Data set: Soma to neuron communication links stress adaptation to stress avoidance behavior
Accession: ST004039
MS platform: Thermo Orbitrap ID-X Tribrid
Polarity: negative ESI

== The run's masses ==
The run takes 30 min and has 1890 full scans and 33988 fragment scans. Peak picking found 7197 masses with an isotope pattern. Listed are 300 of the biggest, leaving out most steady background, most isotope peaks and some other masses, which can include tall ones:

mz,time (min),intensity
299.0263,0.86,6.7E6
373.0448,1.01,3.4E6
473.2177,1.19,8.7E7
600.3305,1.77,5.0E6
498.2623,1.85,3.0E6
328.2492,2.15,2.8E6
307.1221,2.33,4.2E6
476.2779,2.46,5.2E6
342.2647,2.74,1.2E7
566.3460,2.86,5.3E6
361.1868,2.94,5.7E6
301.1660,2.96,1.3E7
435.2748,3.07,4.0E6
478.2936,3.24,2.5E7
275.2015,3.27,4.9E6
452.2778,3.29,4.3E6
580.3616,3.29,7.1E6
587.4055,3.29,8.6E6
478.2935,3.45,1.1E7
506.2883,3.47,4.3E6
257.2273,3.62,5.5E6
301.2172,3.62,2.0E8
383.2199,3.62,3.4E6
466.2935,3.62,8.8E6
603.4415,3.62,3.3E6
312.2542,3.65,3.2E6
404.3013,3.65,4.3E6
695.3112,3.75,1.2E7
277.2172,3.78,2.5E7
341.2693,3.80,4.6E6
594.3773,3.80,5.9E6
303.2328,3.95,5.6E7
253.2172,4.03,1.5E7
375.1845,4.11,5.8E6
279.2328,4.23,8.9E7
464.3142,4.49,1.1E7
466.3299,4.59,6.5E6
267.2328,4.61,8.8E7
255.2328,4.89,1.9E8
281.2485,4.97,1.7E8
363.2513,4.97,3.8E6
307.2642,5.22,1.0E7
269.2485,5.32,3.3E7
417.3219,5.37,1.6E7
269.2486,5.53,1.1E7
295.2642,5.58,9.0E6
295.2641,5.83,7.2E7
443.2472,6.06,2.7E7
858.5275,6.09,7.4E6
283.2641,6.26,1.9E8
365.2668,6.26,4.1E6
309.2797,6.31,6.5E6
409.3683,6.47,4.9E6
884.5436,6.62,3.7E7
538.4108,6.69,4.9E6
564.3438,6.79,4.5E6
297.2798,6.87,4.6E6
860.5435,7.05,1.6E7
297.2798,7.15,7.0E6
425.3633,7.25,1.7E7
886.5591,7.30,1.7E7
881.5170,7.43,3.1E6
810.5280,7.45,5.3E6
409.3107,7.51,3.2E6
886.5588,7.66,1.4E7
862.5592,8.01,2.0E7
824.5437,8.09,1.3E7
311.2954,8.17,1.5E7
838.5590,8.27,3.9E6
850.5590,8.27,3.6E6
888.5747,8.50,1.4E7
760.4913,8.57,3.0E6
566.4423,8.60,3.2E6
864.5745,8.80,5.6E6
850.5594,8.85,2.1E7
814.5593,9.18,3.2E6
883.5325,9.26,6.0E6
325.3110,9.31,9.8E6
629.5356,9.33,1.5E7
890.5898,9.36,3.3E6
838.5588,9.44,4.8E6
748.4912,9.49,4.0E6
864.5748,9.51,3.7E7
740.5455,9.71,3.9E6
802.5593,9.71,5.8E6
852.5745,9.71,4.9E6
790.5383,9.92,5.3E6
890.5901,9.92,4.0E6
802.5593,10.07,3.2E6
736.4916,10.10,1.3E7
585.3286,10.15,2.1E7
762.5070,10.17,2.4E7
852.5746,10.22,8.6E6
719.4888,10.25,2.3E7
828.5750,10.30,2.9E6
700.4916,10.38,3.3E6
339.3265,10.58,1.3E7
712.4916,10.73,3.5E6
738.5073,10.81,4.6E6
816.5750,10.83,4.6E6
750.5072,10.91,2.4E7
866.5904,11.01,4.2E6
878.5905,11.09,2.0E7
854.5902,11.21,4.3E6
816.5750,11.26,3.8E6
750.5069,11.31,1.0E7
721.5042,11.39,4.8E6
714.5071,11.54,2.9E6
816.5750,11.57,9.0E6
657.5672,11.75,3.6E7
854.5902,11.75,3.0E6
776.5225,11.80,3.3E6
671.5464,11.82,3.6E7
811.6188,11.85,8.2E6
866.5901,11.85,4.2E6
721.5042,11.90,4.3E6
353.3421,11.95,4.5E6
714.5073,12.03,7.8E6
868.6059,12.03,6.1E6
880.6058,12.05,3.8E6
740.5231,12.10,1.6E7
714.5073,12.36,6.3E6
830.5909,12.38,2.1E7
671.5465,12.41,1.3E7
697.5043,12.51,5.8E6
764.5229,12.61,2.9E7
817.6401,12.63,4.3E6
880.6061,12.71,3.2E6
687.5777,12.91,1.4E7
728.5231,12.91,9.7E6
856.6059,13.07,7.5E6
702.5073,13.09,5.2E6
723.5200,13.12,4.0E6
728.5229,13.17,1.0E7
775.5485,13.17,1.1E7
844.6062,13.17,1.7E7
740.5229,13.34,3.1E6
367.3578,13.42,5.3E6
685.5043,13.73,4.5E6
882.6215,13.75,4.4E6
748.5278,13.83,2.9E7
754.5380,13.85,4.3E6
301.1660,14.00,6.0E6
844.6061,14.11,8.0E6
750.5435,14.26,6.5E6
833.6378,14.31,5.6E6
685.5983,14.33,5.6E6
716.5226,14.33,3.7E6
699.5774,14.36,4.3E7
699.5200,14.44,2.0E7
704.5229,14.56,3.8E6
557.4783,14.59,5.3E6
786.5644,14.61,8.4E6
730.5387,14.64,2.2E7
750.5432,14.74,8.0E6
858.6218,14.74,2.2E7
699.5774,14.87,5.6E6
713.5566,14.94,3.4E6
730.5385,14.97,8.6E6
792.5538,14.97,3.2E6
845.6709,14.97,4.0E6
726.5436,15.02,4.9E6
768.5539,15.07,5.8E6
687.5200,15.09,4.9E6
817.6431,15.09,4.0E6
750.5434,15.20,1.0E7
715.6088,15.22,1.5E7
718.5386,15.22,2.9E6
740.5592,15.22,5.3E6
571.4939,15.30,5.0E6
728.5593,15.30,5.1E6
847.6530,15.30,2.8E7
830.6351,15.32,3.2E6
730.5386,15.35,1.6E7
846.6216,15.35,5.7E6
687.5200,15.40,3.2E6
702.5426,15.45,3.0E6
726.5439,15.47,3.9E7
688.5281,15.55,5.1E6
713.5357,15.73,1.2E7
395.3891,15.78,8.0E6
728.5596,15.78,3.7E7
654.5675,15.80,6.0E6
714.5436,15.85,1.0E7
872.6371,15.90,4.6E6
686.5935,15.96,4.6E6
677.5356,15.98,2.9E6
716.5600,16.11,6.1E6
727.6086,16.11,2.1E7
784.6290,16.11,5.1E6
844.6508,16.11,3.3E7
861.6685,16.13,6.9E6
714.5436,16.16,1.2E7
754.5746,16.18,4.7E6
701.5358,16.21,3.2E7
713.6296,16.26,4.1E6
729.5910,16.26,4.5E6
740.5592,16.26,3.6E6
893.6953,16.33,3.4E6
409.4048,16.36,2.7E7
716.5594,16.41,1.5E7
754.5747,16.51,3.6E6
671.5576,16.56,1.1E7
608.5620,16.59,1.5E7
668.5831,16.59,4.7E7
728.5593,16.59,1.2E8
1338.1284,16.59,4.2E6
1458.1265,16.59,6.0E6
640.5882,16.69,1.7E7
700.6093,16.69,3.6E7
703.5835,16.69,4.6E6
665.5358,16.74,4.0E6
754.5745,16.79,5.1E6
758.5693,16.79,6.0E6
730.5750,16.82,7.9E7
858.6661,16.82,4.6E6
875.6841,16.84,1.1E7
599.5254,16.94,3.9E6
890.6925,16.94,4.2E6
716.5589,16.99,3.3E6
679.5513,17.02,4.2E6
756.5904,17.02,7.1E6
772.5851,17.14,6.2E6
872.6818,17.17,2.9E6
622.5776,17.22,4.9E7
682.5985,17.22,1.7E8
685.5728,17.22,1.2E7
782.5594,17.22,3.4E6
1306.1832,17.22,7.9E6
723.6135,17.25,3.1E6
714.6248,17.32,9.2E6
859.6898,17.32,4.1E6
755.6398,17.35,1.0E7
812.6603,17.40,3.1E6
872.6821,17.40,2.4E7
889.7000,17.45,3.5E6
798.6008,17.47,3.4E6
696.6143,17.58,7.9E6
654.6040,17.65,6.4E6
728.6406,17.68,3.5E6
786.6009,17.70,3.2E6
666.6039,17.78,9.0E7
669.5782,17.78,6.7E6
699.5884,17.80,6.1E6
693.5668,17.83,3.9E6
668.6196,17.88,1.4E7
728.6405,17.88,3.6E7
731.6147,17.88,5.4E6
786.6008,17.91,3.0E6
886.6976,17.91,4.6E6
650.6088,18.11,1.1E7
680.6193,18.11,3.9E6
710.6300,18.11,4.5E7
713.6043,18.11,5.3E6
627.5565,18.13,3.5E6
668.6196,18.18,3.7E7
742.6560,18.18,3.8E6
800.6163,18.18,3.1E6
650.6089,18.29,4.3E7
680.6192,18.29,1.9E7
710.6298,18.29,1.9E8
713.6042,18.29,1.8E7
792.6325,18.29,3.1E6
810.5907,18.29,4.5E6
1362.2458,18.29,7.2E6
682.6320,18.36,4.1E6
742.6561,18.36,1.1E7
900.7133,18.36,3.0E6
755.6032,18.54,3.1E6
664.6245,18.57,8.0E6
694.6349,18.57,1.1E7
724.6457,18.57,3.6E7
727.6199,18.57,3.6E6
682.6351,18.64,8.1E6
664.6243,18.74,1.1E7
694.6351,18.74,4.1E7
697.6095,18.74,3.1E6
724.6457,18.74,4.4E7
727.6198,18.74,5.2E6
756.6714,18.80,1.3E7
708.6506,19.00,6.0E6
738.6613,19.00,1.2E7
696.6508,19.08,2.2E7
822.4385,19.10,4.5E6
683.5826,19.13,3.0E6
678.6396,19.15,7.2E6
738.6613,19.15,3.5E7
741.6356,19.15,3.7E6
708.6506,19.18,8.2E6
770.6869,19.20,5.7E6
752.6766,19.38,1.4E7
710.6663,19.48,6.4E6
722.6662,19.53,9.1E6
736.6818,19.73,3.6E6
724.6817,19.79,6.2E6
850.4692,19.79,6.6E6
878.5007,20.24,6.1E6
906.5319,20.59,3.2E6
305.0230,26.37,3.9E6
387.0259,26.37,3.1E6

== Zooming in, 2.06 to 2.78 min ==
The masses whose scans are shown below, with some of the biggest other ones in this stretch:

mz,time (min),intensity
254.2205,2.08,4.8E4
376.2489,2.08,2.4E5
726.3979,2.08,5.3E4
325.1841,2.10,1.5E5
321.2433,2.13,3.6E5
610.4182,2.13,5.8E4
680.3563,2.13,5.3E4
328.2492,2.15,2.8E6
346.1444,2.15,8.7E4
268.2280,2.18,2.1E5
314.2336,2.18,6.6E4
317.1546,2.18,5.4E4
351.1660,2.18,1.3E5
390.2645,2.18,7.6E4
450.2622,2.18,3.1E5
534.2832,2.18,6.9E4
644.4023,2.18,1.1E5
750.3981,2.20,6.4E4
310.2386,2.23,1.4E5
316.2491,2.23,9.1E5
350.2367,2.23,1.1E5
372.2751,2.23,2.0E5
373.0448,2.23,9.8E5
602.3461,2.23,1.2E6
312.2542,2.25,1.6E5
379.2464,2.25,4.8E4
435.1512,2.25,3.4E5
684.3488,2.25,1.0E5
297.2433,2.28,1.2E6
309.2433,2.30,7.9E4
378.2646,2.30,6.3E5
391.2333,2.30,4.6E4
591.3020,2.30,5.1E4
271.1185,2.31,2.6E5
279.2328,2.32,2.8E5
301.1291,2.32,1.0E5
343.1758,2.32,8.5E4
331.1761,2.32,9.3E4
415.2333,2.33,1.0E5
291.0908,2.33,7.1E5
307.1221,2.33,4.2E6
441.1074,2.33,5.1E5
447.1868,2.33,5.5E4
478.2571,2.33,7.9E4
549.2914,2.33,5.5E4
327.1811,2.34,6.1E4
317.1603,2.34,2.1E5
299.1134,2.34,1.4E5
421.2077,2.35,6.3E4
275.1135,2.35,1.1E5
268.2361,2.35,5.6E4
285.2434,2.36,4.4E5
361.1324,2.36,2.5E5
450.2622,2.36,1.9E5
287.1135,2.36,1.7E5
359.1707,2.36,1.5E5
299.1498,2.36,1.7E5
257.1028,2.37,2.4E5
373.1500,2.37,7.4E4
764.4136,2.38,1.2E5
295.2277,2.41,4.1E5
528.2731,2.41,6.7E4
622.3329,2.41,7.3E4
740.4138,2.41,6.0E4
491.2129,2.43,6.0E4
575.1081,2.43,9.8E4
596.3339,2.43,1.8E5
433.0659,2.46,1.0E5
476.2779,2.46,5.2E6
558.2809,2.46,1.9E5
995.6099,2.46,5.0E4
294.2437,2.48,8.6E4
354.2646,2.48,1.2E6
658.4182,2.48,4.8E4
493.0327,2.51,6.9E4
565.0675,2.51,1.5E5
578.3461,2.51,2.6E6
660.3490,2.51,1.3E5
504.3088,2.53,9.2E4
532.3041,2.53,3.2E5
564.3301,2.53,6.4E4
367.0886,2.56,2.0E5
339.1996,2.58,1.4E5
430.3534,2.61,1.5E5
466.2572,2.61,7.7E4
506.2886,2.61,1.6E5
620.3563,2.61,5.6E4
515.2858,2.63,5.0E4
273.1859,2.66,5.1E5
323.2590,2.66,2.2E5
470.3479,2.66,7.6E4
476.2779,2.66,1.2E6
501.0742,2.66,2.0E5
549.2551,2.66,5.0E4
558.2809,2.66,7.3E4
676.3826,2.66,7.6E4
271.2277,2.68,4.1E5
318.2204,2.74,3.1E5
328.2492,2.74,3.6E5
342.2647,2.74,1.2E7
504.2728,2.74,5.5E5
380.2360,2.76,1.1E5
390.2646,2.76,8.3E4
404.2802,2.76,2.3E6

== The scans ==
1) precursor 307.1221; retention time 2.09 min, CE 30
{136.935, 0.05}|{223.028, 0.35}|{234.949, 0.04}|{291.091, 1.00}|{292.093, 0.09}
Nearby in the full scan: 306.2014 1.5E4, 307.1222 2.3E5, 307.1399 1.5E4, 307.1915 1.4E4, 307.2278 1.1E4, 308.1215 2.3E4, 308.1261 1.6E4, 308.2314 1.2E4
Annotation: Candidate ion formulas, none certain: C13H23O6S-, score 0.67. Top candidate: [M-H]- of C13H24O6S. Assuming C13H23O6S-: fragment formulas: 291.091 C12H19O6S-, 223.028 C7H11O6S-.

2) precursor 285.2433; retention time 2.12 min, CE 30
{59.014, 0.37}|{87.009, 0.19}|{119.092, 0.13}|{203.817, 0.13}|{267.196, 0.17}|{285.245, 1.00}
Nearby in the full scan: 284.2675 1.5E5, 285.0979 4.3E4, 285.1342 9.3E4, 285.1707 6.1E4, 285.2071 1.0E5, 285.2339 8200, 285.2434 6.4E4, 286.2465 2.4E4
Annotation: Best ion formula, uncertain: C17H33O3-. A better scan would help confirm this. The spectrum may be mixed.
Fragment ions:
  59.014: C2H3O2-
  87.009: C3H3O3-
  285.245: C17H33O3- precursor

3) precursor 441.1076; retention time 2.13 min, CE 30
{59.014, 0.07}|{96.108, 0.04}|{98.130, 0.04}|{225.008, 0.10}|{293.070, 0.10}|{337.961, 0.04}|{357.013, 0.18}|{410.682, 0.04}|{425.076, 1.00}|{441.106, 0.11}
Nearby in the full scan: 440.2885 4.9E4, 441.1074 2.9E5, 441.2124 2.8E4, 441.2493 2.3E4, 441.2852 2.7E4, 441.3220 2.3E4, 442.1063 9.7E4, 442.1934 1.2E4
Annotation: Candidate ion formulas, none certain: C16H25O12S-, score 0.26.

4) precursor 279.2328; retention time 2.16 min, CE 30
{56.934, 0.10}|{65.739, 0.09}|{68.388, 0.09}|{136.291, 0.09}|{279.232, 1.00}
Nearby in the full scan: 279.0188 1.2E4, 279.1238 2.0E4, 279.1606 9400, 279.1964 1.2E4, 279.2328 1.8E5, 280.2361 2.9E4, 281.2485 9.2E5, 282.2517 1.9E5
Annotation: Best ion formula, uncertain: C18H31O2-. Another ion of the same compound would help confirm this.

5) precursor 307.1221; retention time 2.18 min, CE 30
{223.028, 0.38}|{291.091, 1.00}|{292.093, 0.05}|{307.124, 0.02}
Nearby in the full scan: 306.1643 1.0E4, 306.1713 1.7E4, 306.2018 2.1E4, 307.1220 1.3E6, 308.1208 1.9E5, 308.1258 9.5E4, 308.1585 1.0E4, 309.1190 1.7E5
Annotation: Candidate ion formulas, none certain: C13H23O6S-, score 0.56. Top candidate: [M-H]- of C13H24O6S. Assuming C13H23O6S-: fragment formulas: 291.091 C12H19O6S-, 223.028 C7H11O6S-.

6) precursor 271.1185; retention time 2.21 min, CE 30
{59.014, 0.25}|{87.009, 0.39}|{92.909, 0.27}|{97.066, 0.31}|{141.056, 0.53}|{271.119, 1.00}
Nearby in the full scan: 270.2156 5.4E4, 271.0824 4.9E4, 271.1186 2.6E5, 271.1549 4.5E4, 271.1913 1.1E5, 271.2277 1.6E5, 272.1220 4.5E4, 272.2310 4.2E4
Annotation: The ion is C13H19O6-.
Fragment ions:
  59.014: C2H3O2-
  87.009: C3H3O3-
  97.066: C6H9O-
  141.056: C7H9O3-
  271.119: C13H19O6- precursor

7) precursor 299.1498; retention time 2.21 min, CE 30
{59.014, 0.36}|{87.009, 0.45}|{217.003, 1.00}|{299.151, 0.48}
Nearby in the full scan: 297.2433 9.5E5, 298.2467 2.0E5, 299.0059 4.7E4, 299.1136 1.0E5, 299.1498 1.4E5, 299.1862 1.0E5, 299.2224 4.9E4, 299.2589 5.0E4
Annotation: Best ion formula, uncertain: C15H23O6-. Another ion of the same compound would help confirm this. The spectrum may be mixed.

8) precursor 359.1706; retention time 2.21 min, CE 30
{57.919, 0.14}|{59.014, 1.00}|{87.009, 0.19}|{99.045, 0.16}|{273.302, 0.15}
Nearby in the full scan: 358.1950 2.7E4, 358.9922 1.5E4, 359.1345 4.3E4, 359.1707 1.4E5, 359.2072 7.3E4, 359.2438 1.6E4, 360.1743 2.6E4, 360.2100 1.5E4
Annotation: The ion is C17H27O8-. A better scan would help confirm this. The spectrum may be mixed.
Fragment ions:
  59.014: C2H3O2-
  87.009: C3H3O3-
  99.045: C5H7O2-

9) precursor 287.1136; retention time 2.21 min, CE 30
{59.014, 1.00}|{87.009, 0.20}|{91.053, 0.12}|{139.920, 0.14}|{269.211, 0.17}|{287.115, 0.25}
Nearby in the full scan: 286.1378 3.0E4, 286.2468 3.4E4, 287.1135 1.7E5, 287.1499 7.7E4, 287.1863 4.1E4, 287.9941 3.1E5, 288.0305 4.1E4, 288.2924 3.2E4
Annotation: Best ion formula, uncertain: C13H19O7-.
Fragment ions:
  59.014: C2H3O2-
  87.009: C3H3O3-
  287.115: C13H19O7- precursor

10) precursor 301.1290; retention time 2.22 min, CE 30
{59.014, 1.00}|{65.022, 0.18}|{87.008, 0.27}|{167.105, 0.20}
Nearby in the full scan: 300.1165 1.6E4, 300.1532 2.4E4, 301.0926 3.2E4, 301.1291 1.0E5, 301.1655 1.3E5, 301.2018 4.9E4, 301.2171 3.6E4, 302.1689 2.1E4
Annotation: Best ion formula, uncertain: C14H21O7-. The spectrum may be mixed.
Fragment ions:
  59.014: C2H3O2-
  87.008: C3H3O3-

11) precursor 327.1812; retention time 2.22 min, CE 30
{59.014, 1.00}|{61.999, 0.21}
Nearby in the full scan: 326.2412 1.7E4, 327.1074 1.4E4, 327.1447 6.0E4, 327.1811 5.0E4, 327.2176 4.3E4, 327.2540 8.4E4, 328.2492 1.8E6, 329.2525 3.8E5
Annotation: The ion is C17H27O6-. A better scan would help confirm this. The spectrum may be mixed.
Fragment ions:
  59.014: C2H3O2-

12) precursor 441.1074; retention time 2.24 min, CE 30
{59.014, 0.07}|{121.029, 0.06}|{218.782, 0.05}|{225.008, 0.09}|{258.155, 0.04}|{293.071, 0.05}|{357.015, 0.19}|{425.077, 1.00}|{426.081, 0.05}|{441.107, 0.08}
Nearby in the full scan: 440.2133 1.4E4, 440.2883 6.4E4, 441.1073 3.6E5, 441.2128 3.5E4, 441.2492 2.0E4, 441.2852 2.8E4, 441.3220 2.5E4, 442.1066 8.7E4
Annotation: Candidate ion formulas, none certain: C17H21N4O8S-, score 0.14.

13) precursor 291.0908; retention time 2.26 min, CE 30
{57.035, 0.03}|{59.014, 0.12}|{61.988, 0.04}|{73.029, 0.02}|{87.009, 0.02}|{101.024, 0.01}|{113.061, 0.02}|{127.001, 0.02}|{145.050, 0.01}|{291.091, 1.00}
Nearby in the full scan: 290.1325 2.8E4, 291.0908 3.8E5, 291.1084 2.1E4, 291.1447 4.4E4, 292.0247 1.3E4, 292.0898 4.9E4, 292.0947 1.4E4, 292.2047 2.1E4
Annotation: Candidate ion formulas, none certain: C12H19O6S-, score 0.14.

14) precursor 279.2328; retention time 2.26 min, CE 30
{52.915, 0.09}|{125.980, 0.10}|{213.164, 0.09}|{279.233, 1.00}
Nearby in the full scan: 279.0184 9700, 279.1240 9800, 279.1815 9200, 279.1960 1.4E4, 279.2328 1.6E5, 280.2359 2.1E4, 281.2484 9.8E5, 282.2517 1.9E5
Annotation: Best ion formula, uncertain: C18H31O2-. Another ion of the same compound would help confirm this.

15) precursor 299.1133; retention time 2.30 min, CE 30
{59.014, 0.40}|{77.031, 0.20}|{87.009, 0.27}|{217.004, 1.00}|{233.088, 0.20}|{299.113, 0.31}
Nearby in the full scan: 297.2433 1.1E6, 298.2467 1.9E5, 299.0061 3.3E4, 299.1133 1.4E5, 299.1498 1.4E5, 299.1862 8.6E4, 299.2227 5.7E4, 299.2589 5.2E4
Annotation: Best ion formula, uncertain: C14H19O7-. Another ion of the same compound would help confirm this. The spectrum may be mixed.

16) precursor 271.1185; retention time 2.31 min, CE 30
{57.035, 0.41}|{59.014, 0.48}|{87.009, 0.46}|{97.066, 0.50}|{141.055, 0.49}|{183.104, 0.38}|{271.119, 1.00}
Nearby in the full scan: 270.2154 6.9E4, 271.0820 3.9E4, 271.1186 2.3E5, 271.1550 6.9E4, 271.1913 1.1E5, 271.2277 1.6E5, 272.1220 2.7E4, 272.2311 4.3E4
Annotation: The ion is C13H19O6-.
Fragment ions:
  57.035: C3H5O-
  59.014: C2H3O2-
  87.009: C3H3O3-
  97.066: C6H9O-
  141.055: C7H9O3-
  271.119: C13H19O6- precursor

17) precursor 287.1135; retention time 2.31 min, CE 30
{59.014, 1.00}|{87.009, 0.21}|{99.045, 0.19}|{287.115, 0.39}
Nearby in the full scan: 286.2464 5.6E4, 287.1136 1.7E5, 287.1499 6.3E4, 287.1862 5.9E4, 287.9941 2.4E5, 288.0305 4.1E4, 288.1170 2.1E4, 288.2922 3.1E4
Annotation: Best ion formula, uncertain: C13H19O7-.
Fragment ions:
  59.014: C2H3O2-
  87.009: C3H3O3-
  99.045: C5H7O2-
  287.115: C13H19O7- precursor

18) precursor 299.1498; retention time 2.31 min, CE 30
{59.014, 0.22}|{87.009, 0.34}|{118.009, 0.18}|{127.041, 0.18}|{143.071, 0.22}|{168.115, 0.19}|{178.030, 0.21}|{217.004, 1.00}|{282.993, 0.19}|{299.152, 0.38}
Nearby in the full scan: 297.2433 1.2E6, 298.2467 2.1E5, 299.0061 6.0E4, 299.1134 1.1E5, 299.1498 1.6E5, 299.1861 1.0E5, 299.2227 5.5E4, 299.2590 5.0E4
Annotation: The ion is C15H23O6-. Another ion of the same compound would help confirm this. The spectrum may be mixed.

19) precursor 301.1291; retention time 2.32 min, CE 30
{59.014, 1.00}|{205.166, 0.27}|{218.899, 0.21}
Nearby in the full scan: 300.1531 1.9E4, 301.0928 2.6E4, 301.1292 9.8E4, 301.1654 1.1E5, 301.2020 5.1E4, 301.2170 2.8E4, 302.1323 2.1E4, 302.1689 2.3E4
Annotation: Best ion formula, uncertain: C14H21O7-. The spectrum may be mixed.
Fragment ions:
  59.014: C2H3O2-

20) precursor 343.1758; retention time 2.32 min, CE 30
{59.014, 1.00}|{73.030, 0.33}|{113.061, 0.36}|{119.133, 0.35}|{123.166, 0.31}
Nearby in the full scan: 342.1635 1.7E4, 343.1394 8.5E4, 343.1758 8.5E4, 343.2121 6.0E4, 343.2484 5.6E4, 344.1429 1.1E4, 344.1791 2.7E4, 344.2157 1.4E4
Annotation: The ion is C17H27O7-.
Fragment ions:
  59.014: C2H3O2-
  73.030: C3H5O2-
  113.061: C6H9O2-

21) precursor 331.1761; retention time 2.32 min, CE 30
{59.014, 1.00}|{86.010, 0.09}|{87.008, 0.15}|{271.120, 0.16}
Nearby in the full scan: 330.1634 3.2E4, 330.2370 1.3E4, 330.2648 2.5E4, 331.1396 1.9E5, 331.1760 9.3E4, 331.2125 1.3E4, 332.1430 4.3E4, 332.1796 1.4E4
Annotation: The ion is C16H27O7-.
Fragment ions:
  59.014: C2H3O2-
  87.008: C3H3O3-

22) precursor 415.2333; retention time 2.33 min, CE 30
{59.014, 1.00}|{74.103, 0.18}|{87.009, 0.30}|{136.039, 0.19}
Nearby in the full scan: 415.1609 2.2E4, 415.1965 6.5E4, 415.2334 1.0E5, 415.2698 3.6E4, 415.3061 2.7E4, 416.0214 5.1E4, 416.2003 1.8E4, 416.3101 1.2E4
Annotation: The ion is C21H35O8-.
Fragment ions:
  59.014: C2H3O2-
  87.009: C3H3O3-

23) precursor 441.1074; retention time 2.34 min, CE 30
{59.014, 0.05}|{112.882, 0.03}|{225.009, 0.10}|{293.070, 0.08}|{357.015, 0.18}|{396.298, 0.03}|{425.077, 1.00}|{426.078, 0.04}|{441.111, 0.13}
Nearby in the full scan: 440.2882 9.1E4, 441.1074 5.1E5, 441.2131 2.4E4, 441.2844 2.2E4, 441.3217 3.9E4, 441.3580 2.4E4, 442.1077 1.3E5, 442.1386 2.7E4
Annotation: Candidate ion formulas, none certain: C16H27O10P2-, score 0.73. Top candidate: [M-H]- of C16H28O10P2. Assuming C16H27O10P2-: assigned ions: 425.077 C15H23O10P2-, 357.015 C10H15O10P2-, 293.070 C11H19O5P2-, 225.009 C6H11O5P2-, 59.014 C2H3O2-.

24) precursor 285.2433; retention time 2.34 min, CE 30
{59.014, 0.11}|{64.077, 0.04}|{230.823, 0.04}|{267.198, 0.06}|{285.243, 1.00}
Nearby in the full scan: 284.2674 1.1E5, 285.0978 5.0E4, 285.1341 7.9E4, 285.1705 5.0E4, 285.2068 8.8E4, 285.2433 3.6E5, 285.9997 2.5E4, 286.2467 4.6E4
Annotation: Best ion formula, uncertain: C17H33O3-. A better scan would help confirm this.

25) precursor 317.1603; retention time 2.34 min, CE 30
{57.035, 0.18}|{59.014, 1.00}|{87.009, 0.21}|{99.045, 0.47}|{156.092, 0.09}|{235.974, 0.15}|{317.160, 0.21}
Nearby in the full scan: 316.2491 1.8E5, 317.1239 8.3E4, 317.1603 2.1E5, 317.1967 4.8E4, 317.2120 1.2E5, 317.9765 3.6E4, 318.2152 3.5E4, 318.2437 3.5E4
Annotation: The ion is C15H25O7-.
Fragment ions:
  57.035: C3H5O-
  59.014: C2H3O2-
  87.009: C3H3O3-
  99.045: C5H7O2-
  317.160: C15H25O7- precursor

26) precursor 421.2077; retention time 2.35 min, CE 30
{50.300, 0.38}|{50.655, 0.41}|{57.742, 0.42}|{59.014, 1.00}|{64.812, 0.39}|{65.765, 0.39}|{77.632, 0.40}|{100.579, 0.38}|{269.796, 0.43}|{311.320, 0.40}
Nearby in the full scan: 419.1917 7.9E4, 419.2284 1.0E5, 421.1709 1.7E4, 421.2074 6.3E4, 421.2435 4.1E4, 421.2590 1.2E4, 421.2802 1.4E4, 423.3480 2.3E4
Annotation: Best ion formula, uncertain: C19H33O10-. A better scan would help confirm this. Some main peaks are unassigned, so the spectrum may be mixed. The spectrum may be mixed.

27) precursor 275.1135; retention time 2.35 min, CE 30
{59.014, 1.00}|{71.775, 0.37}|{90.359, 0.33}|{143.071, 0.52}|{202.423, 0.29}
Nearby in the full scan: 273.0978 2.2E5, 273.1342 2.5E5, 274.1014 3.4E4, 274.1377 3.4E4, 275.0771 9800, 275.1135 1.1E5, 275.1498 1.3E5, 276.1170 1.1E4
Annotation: Best ion formula, uncertain: C12H19O7-. A better scan would help confirm this. The spectrum may be mixed.
Fragment ions:
  59.014: C2H3O2-
  143.071: C7H11O3-

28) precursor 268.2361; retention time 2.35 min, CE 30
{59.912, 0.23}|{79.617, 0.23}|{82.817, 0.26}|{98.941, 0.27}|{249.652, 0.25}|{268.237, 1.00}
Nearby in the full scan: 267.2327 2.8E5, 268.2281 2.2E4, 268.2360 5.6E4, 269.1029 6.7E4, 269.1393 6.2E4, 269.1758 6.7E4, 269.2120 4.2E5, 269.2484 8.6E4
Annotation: Best ion formula, uncertain: C17H31O2-. The selected precursor is its M+1 isotope peak.

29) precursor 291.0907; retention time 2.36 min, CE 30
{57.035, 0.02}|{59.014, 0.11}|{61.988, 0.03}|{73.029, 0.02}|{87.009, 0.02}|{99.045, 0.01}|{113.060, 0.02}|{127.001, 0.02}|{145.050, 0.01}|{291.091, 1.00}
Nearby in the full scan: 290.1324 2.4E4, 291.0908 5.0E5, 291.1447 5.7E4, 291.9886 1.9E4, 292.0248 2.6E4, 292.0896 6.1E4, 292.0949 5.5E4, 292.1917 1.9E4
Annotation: Unknown.

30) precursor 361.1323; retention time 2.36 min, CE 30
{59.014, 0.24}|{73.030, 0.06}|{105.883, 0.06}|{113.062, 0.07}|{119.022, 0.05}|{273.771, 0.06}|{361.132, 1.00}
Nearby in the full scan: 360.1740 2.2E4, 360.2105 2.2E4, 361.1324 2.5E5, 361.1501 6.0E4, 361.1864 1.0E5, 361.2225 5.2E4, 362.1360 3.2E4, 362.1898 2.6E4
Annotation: Candidate ion formulas, none certain: C18H22N2O4P-, score 0.15.

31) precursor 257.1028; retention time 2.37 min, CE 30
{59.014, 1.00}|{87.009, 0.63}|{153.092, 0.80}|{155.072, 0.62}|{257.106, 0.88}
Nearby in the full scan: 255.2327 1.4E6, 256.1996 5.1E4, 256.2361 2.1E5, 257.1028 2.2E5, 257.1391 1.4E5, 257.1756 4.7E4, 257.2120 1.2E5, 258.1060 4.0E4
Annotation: The ion is C12H17O6-.
Fragment ions:
  59.014: C2H3O2-
  87.009: C3H3O3-
  153.092: C9H13O2-
  155.072: C8H11O3-

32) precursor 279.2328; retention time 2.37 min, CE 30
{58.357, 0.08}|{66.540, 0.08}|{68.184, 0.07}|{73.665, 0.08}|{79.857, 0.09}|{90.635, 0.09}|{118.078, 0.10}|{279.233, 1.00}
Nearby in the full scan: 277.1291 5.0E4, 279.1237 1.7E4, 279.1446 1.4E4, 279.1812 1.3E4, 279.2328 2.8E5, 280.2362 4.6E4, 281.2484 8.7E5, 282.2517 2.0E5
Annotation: The ion is C18H31O2-. Another ion of the same compound would help confirm this.

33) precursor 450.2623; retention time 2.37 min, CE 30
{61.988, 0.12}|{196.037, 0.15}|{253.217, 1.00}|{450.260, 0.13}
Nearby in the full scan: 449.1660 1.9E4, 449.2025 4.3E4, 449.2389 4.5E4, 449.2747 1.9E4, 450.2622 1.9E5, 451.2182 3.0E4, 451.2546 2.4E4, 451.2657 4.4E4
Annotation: The ion is C21H41NO7P-.
Fragment ions:
  253.217: C16H29O2-
  450.260: C21H41NO7P- precursor

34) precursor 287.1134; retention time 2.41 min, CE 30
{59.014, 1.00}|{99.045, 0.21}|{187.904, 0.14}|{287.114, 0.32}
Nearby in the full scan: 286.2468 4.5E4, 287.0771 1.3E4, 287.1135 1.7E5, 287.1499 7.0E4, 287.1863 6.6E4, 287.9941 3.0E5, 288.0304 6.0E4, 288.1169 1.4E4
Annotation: The ion is C13H19O7-.
Fragment ions:
  59.014: C2H3O2-
  99.045: C5H7O2-
  287.114: C13H19O7- precursor

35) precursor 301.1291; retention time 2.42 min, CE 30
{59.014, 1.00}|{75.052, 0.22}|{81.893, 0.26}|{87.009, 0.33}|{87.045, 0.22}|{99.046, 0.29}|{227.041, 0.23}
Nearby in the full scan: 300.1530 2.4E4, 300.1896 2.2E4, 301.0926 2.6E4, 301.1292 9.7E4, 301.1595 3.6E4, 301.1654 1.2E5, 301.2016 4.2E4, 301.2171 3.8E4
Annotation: Best ion formula, uncertain: C14H21O7-. The spectrum may be mixed.
Fragment ions:
  59.014: C2H3O2-
  87.009: C3H3O3-
  87.045: C4H7O2-
  99.046: C5H7O2-

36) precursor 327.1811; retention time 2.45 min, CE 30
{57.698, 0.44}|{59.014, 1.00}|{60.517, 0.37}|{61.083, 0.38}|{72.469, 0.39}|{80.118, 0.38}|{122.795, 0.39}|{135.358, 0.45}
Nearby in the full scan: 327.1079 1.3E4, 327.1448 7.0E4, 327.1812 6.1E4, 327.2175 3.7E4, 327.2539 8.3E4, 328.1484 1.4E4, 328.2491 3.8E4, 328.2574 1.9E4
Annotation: Best ion formula, uncertain: C17H27O6-. A better scan would help confirm this. The spectrum may be mixed.

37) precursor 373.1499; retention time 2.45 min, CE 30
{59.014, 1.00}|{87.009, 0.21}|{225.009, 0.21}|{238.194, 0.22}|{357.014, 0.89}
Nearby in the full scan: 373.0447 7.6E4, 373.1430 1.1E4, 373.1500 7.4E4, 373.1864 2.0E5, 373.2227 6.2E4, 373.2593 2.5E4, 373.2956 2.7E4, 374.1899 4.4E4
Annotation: Best ion formula, uncertain: C17H25O9-. A better scan would help confirm this. Some main peaks are unassigned, so the spectrum may be mixed. The spectrum may be mixed.

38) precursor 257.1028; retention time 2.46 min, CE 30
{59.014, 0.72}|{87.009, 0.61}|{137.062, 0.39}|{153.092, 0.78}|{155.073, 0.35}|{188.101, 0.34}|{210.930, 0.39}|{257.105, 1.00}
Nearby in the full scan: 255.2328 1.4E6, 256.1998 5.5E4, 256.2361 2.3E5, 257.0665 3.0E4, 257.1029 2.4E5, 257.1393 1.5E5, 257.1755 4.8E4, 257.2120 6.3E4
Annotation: The ion is C12H17O6-.
Fragment ions:
  59.014: C2H3O2-
  87.009: C3H3O3-
  137.062: C8H9O2-
  153.092: C9H13O2-
  257.105: C12H17O6- precursor

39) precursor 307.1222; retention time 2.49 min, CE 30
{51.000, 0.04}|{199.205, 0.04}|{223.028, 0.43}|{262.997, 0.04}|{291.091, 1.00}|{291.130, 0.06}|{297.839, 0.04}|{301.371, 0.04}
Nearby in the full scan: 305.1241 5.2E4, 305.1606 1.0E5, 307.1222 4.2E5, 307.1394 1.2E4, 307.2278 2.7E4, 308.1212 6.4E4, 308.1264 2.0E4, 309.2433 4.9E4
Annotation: Candidate ion formulas, none certain: C16H20ClN2O2-, score 0.12; C13H23O6S-, score 0.10.

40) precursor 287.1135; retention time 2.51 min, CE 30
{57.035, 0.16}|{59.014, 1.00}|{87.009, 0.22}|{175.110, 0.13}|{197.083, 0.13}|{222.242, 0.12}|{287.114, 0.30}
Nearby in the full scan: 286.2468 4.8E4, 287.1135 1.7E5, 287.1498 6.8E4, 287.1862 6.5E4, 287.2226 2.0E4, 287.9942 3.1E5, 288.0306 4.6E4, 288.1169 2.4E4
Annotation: The ion is C13H19O7-.
Fragment ions:
  57.035: C3H5O-
  59.014: C2H3O2-
  87.009: C3H3O3-
  287.114: C13H19O7- precursor

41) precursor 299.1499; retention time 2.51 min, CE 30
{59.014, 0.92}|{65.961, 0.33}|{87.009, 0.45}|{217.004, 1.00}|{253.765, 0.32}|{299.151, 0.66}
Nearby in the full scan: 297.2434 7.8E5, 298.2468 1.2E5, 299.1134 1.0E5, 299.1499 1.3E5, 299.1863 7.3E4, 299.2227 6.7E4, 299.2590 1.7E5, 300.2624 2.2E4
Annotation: The ion is C15H23O6-. Another ion of the same compound would help confirm this. The spectrum may be mixed.

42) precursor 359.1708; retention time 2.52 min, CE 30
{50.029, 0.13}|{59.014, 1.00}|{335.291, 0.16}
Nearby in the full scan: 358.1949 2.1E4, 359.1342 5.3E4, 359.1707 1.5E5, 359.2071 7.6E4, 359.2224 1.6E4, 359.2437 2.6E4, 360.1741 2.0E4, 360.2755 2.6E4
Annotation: Best ion formula, uncertain: C17H27O8-. The spectrum may be mixed.
Fragment ions:
  59.014: C2H3O2-

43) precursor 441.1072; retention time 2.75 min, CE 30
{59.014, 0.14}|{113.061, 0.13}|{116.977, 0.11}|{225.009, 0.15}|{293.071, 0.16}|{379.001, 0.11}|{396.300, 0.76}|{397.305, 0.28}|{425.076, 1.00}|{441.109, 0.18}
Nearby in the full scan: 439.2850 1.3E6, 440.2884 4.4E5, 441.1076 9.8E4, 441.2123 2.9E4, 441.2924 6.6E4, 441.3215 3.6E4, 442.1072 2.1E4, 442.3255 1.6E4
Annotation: No confident match or formula. The spectrum may be mixed.

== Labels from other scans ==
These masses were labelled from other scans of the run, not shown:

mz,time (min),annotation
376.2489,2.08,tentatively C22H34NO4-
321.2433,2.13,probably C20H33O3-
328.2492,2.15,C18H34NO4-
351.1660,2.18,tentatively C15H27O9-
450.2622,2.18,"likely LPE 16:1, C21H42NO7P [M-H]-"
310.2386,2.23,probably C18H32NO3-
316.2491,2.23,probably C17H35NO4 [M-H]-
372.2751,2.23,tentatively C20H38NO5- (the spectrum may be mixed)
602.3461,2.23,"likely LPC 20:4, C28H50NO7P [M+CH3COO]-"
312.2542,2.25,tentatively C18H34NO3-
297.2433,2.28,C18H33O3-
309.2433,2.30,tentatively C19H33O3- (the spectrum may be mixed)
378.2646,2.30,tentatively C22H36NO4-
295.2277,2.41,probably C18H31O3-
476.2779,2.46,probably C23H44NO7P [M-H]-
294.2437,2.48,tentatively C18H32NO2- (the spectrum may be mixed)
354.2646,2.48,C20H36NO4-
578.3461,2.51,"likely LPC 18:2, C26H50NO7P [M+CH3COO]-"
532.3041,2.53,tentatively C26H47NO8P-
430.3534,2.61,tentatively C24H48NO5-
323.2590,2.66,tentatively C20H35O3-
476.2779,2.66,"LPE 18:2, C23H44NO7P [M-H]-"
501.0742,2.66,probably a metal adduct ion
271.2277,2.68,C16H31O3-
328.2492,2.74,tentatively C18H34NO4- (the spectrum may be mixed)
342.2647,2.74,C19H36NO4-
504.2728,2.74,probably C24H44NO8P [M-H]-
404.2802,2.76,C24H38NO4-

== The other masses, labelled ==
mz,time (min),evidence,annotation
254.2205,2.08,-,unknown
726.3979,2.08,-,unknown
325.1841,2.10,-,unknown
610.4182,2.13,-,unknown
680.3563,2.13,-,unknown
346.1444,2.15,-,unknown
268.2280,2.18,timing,probably [M-H]- of the molecule that gives 328.2492 (C16H31NO2)
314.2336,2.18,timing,probably [M+HCOO]- of the molecule that gives 328.2492 (C16H31NO2)
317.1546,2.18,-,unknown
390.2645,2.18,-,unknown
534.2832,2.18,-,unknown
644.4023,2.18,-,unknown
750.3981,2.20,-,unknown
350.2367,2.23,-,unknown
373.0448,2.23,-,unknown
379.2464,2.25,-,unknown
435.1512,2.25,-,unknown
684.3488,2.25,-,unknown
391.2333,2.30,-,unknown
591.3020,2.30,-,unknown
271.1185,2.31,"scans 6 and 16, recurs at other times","C13H19O6- (perhaps background, or a peak's tail)"
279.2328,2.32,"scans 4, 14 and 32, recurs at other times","tentatively C18H31O2- (perhaps background, or a peak's tail)"
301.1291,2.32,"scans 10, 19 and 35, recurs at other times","tentatively C14H21O7- (the spectrum may be mixed) (perhaps background, or a peak's tail)"
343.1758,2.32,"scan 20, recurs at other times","C17H27O7- (perhaps background, or a peak's tail)"
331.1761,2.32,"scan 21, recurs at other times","C16H27O7- (perhaps background, or a peak's tail)"
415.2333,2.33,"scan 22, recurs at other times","C21H35O8- (perhaps background, or a peak's tail)"
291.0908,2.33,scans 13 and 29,unknown
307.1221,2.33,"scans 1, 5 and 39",unknown
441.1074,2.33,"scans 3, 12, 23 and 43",unknown
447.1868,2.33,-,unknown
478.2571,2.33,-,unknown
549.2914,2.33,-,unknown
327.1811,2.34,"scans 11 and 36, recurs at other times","probably C17H27O6- (the spectrum may be mixed) (perhaps background, or a peak's tail)"
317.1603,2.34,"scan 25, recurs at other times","C15H25O7- (perhaps background, or a peak's tail)"
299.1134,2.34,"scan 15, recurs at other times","tentatively C14H19O7- (the spectrum may be mixed) (perhaps background, or a peak's tail)"
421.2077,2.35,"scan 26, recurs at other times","tentatively C19H33O10- (the spectrum may be mixed) (perhaps background, or a peak's tail)"
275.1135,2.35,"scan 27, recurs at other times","tentatively C12H19O7- (the spectrum may be mixed) (perhaps background, or a peak's tail)"
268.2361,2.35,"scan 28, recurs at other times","perhaps an isotope peak of C17H31O2- (perhaps background, or a peak's tail)"
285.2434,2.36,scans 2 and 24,tentatively C17H33O3- (the spectrum may be mixed)
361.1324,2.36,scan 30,unknown
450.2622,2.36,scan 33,C21H41NO7P-
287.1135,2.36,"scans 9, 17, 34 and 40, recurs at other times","tentatively C13H19O7- (perhaps background, or a peak's tail)"
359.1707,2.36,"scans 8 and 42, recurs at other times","probably C17H27O8- (the spectrum may be mixed) (perhaps background, or a peak's tail)"
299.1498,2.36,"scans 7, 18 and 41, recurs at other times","tentatively C15H23O6- (the spectrum may be mixed) (perhaps background, or a peak's tail)"
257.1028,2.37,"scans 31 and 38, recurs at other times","C12H17O6- (perhaps background, or a peak's tail)"
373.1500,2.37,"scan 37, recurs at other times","tentatively C17H25O9- (the spectrum may be mixed) (perhaps background, or a peak's tail)"
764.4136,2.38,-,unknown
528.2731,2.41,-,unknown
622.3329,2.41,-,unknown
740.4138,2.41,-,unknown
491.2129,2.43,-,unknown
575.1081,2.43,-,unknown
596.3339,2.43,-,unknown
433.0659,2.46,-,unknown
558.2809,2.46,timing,probably [M-H+CH3COONa]- of the molecule that gives 476.2779 (C23H44NO7P)
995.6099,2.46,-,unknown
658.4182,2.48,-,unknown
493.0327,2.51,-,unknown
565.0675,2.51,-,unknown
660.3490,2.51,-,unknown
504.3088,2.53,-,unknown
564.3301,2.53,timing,probably [M+HCOO]- of the molecule that gives 578.3461 (likely LPC 18:2)
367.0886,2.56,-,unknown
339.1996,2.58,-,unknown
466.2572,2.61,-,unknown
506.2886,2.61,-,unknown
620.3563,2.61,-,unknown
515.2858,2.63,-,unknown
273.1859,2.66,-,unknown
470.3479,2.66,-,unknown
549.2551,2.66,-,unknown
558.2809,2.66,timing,probably [M-H+CH3COONa]- of the molecule that gives 476.2779 (LPE 18:2)
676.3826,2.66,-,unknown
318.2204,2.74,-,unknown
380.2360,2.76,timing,probably [M+Cl]- of the molecule that gives 404.2802 (C22H35NO2)
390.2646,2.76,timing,probably [M+HCOO]- of the molecule that gives 404.2802 (C22H35NO2)

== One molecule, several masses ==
- At 2.15 min, 3 masses probably come from one molecule, C16H31NO2: 328.2492 [M+CH3COO]-, 268.2280 [M-H]- and 314.2336 [M+HCOO]-.
- At 2.46 min, 2 masses probably come from one molecule, C23H44NO7P: 476.2779 [M-H]- and 558.2809 [M-H+CH3COONa]-.
- At 2.51 min, 2 masses probably come from one molecule, likely LPC 18:2 (C26H50NO7P): 578.3461 [M+CH3COO]- and 564.3301 [M+HCOO]-.
- At 2.66 min, 2 masses probably come from one molecule, LPE 18:2 (C23H44NO7P): 476.2779 [M-H]- and 558.2809 [M-H+CH3COONa]-.
- At 2.76 min, 3 masses probably come from one molecule, C22H35NO2: 404.2802 [M+CH3COO]-, 390.2646 [M+HCOO]- and 380.2360 [M+Cl]-.